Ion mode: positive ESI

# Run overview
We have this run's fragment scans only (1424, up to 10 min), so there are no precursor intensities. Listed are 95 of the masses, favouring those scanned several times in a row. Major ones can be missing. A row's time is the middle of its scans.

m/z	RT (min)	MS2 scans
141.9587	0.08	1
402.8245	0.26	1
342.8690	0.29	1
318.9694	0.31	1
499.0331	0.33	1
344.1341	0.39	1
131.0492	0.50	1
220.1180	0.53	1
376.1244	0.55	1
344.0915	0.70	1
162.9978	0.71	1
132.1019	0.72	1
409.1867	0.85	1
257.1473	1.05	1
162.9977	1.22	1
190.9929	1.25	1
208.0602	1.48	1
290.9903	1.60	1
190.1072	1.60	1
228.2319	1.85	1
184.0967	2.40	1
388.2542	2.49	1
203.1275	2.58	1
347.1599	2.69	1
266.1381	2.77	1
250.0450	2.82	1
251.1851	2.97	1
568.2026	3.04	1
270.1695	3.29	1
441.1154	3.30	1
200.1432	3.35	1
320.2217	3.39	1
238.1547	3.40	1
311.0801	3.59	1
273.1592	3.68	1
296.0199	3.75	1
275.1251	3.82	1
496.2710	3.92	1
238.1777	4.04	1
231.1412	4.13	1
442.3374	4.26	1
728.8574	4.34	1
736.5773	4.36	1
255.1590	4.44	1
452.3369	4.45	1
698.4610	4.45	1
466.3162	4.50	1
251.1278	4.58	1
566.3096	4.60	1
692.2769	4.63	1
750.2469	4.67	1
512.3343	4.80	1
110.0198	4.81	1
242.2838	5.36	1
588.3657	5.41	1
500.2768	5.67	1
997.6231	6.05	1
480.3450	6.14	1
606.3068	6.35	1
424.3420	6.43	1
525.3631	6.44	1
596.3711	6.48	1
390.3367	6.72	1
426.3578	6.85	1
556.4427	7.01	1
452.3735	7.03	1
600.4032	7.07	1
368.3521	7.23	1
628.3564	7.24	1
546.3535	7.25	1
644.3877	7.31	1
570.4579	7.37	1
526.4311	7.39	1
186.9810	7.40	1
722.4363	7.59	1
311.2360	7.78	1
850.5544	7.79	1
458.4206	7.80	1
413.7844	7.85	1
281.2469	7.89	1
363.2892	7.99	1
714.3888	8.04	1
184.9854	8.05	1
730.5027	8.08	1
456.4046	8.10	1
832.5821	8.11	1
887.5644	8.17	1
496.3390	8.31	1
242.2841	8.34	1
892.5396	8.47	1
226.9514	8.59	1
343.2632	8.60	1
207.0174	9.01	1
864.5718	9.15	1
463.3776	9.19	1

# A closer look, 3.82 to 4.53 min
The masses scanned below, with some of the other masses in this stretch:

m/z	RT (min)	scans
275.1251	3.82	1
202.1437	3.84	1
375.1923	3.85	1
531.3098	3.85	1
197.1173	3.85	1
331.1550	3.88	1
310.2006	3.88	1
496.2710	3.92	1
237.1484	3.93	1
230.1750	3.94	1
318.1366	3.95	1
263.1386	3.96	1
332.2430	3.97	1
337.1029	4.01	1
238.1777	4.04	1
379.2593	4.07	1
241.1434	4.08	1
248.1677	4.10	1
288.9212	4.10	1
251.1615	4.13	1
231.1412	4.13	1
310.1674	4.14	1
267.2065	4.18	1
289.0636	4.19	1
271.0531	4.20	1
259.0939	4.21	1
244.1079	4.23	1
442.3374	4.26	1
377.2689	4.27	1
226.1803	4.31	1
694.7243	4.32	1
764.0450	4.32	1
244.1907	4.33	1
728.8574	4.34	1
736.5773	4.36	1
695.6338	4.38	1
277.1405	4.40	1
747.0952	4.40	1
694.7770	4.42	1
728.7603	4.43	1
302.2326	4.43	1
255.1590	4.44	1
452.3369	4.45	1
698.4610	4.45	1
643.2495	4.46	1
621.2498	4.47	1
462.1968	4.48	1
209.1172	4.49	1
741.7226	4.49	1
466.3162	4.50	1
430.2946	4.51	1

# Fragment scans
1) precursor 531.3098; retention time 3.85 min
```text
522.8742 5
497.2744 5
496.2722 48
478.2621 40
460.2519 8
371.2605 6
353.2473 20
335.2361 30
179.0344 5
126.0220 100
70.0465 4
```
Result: Ion C26H47N2O7S+, likely [M+NH4]+ of C26H43NO7S; structure open. Likely class: Steroids and steroid derivatives.
Ranked candidates for C26H43NO7S [M+NH4]+:
  CC(CCC(=O)NCCS(=O)(=O)O)C1CCC2C3C(=O)C(O)C4CC(O)CCC4(C)C3CCC12C (in silico), p=14%
  7-oxo-taurodeoxycholate, CC(CCC(=O)NCCS(=O)(=O)O)C1CCC2C3C(=O)CC4CC(O)CCC4(C)C3CC(O)C12C, p=14%
  other, p=72%

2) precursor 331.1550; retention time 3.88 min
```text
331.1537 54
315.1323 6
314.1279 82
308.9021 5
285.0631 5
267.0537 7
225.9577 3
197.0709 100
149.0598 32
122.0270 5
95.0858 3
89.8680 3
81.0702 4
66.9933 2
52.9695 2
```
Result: Neutral losses: NH3 to 314.1279. Formula: undetermined. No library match.

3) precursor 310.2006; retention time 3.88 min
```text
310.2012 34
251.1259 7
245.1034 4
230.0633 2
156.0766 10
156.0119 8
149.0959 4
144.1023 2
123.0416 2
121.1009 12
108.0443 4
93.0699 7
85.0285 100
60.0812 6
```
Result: acylcarnitine; CAR 10:3; C17H27NO4; [M+H]+.

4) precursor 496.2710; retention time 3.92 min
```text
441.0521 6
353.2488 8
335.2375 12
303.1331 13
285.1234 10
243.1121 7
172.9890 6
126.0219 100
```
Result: Appears at about the same time as scan 1, and together they fit one molecule, C26H43NO7S, as [M+NH4]+ there and [M+H-H2O]+ here. So this ion is probably C26H42NO6S+.

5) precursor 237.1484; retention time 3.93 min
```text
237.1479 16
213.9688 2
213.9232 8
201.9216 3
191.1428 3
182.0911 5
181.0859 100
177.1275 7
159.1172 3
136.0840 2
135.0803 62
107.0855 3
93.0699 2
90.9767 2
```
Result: Ion formula C14H21O3+; adduct and structure open.

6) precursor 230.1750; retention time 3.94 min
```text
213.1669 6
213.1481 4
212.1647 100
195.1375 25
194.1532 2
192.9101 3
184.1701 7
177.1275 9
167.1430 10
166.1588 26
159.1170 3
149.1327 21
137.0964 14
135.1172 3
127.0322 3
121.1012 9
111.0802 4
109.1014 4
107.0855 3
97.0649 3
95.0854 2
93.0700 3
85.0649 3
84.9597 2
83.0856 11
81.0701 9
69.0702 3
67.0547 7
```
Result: Fragment formulas: 212.1647 C12H22NO2+, 195.1375 C12H19O2+, 166.1588 C11H20N+, 149.1327 C11H17+, 137.0964 C9H13O+, 83.0856 C6H11+. Ion C12H24NO3+, likely [M+H]+ of C12H23NO3; structure open. Likely class: Fatty Acyls.
Ranked candidates for C12H23NO3 [M+H]+:
  12-amino-12-oxododecanoic acid, NC(=O)CCCCCCCCCCC(=O)O (in silico), p=21%
  other, p=79%

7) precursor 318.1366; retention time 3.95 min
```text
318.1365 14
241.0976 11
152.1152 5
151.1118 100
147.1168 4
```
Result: By mass alone: 151.1118 C10H15O+. Tentative formulas, best first: C14H24NO5S+ 0.76. The first would be C14H23NO5S as [M+H]+. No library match.

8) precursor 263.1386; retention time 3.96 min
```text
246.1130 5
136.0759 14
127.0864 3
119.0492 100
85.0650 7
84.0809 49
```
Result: Formula only (level 4): ion C14H19N2O3+; adduct uncertain.

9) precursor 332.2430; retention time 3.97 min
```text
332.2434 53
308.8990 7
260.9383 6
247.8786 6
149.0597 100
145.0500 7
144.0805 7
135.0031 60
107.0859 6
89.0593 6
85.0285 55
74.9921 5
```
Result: Assigned product ions: 149.0597 C9H9O2+, 145.0500 C6H9O4+, 144.0805 C10H10N+, 85.0285 C4H5O2+. Tentative composition C17H34NO5+.

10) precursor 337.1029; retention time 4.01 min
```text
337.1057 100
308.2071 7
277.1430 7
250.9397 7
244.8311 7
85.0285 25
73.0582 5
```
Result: Tentative composition C18H18NaO5+. This scan alone may not settle the call.

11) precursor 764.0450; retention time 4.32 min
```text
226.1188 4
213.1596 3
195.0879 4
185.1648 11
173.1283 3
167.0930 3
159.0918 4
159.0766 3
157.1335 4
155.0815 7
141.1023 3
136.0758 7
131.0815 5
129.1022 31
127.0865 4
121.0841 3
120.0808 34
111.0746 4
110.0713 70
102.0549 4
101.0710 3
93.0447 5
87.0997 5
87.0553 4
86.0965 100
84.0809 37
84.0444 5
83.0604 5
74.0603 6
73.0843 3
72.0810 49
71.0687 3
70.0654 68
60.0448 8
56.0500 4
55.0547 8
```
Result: By mass alone: 110.0713 C5H8N3+, 86.0965 C5H12N+, 84.0809 C5H10N+, 72.0810 C4H10N+, 70.0654 C4H8N+. Formula: undetermined. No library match.

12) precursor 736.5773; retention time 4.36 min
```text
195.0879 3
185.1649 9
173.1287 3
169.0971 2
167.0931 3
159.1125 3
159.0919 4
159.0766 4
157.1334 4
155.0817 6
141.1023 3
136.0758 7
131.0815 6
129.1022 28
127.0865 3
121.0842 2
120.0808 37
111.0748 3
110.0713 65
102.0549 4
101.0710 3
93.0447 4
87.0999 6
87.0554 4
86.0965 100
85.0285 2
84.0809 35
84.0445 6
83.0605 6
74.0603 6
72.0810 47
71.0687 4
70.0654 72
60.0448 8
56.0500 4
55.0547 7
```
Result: By mass alone: 120.0808 C8H10N+, 110.0713 C5H8N3+, 86.0965 C5H12N+, 72.0810 C4H10N+, 70.0654 C4H8N+. Formula: undetermined. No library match.

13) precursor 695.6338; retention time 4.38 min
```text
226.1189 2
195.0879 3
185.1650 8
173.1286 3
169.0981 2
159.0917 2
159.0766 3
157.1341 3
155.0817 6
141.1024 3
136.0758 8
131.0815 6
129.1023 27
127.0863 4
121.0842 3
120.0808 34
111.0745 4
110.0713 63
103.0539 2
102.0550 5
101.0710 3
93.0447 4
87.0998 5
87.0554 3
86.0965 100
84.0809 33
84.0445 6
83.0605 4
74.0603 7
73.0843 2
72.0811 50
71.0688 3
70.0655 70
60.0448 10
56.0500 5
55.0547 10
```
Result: By mass alone: 120.0808 C8H10N+, 110.0713 C5H8N3+, 86.0965 C5H12N+, 72.0811 C4H10N+, 70.0655 C4H8N+. Formula: undetermined. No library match.

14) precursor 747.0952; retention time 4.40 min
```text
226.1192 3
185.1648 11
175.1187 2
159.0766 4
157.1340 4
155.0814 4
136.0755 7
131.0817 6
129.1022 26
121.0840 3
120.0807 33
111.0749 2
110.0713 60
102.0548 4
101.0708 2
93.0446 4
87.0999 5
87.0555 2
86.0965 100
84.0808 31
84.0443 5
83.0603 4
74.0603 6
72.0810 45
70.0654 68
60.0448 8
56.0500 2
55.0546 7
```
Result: By mass alone: 120.0807 C8H10N+, 110.0713 C5H8N3+, 86.0965 C5H12N+, 72.0810 C4H10N+, 70.0654 C4H8N+. Formula: undetermined. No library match.

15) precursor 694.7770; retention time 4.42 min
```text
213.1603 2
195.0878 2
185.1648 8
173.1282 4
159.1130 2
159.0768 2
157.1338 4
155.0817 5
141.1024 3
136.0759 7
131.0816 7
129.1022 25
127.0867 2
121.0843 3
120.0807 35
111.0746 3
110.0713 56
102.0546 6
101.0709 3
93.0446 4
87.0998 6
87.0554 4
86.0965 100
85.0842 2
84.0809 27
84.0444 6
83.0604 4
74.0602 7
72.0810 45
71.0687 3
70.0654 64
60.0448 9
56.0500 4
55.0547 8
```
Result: By mass alone: 120.0807 C8H10N+, 110.0713 C5H8N3+, 86.0965 C5H12N+, 72.0810 C4H10N+, 70.0654 C4H8N+. Formula: undetermined. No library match.

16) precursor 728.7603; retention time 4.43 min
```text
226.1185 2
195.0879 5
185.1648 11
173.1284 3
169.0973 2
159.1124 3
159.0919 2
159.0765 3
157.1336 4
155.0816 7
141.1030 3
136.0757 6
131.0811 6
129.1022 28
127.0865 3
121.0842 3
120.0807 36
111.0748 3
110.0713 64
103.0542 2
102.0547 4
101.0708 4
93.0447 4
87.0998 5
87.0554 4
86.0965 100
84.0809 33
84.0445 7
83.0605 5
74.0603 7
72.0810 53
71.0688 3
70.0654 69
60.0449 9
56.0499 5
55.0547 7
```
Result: By mass alone: 120.0807 C8H10N+, 110.0713 C5H8N3+, 86.0965 C5H12N+, 72.0810 C4H10N+, 70.0654 C4H8N+. Formula: undetermined. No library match.

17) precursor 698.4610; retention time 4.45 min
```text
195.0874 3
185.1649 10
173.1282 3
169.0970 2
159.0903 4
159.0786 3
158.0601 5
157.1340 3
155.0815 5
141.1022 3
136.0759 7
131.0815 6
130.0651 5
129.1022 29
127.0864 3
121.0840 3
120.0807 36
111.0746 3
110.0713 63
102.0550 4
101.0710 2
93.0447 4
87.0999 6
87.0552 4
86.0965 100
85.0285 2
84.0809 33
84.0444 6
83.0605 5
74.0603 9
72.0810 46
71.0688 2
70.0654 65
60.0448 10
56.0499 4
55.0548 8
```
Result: By mass alone: 120.0807 C8H10N+, 110.0713 C5H8N3+, 86.0965 C5H12N+, 72.0810 C4H10N+, 70.0654 C4H8N+. Formula: undetermined. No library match.

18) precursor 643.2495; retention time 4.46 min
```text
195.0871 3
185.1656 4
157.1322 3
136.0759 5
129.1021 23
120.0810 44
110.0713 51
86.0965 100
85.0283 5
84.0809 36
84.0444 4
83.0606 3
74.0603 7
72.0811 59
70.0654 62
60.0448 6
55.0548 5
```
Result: By mass alone: 120.0810 C8H10N+, 110.0713 C5H8N3+, 86.0965 C5H12N+, 72.0811 C4H10N+, 70.0654 C4H8N+. Formula: undetermined. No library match.

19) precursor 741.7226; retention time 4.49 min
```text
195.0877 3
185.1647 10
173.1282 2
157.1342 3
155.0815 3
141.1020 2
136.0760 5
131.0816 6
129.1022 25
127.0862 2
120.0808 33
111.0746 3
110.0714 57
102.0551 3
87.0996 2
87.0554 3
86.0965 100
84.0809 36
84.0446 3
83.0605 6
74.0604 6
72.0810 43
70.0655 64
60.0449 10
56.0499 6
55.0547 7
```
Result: By mass alone: 110.0714 C5H8N3+, 86.0965 C5H12N+, 84.0809 C5H10N+, 72.0810 C4H10N+, 70.0655 C4H8N+. Formula: undetermined. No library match.

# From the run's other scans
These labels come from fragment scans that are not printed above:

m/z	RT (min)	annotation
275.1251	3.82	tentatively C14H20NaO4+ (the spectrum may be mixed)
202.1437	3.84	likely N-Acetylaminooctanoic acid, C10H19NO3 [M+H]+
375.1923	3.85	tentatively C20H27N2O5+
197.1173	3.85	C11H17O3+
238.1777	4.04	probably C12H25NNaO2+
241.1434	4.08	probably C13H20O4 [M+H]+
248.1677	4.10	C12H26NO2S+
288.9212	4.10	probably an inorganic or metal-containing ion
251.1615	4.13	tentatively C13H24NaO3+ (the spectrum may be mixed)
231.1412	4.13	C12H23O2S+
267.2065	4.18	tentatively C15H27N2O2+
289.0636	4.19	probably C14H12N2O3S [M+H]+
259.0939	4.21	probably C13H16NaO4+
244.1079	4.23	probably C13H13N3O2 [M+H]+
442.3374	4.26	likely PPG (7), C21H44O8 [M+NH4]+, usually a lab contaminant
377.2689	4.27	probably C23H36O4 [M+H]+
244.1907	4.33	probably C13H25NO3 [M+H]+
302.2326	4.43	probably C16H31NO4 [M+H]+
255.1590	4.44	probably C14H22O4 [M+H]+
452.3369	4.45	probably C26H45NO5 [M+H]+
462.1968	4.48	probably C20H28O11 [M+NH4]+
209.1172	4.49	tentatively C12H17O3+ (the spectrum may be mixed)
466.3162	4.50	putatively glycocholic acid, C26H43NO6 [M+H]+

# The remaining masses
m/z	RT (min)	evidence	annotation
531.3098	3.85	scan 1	probably C26H43NO7S [M+NH4]+
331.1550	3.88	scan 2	unknown
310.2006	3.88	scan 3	CAR 10:3, C17H27NO4 [M+H]+
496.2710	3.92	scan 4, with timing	probably [M+H-H2O]+ of the molecule that gives 531.3098 (C26H43NO7S)
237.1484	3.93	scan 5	C14H21O3+
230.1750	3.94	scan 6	probably C12H23NO3 [M+H]+
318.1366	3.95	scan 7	unknown
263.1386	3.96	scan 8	C14H19N2O3+
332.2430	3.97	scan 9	tentatively C17H34NO5+
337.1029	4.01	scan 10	tentatively C18H18NaO5+
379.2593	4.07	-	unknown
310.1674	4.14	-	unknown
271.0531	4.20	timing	probably [M+H-H2O]+ of the molecule that gives 289.0636 (C14H12N2O3S)
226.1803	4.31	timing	probably [M+H-H2O]+ of the molecule that gives 244.1907 (C13H25NO3)
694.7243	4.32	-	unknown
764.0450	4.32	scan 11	unknown
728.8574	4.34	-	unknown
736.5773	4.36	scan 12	unknown
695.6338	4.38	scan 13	unknown
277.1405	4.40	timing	probably [M+Na]+ of the molecule that gives 255.1590 (C14H22O4)
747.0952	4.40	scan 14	unknown
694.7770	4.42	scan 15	unknown
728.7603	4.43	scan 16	unknown
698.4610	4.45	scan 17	unknown
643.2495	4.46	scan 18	unknown
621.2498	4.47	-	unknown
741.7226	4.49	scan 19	unknown
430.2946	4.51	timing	probably [M+H-2H2O]+ of the molecule that gives 466.3162 (putatively glycocholic acid)

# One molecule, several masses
- At 3.85 min, 2 masses probably come from one molecule, C26H43NO7S: 531.3098 [M+NH4]+ and 496.2710 [M+H-H2O]+.
- At 4.19 min, 2 masses probably come from one molecule, C14H12N2O3S: 289.0636 [M+H]+ and 271.0531 [M+H-H2O]+.
- At 4.33 min, 2 masses probably come from one molecule, C13H25NO3: 244.1907 [M+H]+ and 226.1803 [M+H-H2O]+.
- At 4.44 min, 2 masses probably come from one molecule, C14H22O4: 255.1590 [M+H]+ and 277.1405 [M+Na]+.
- At 4.50 min, 2 masses probably come from one molecule, putatively glycocholic acid (C26H43NO6): 466.3162 [M+H]+ and 430.2946 [M+H-2H2O]+.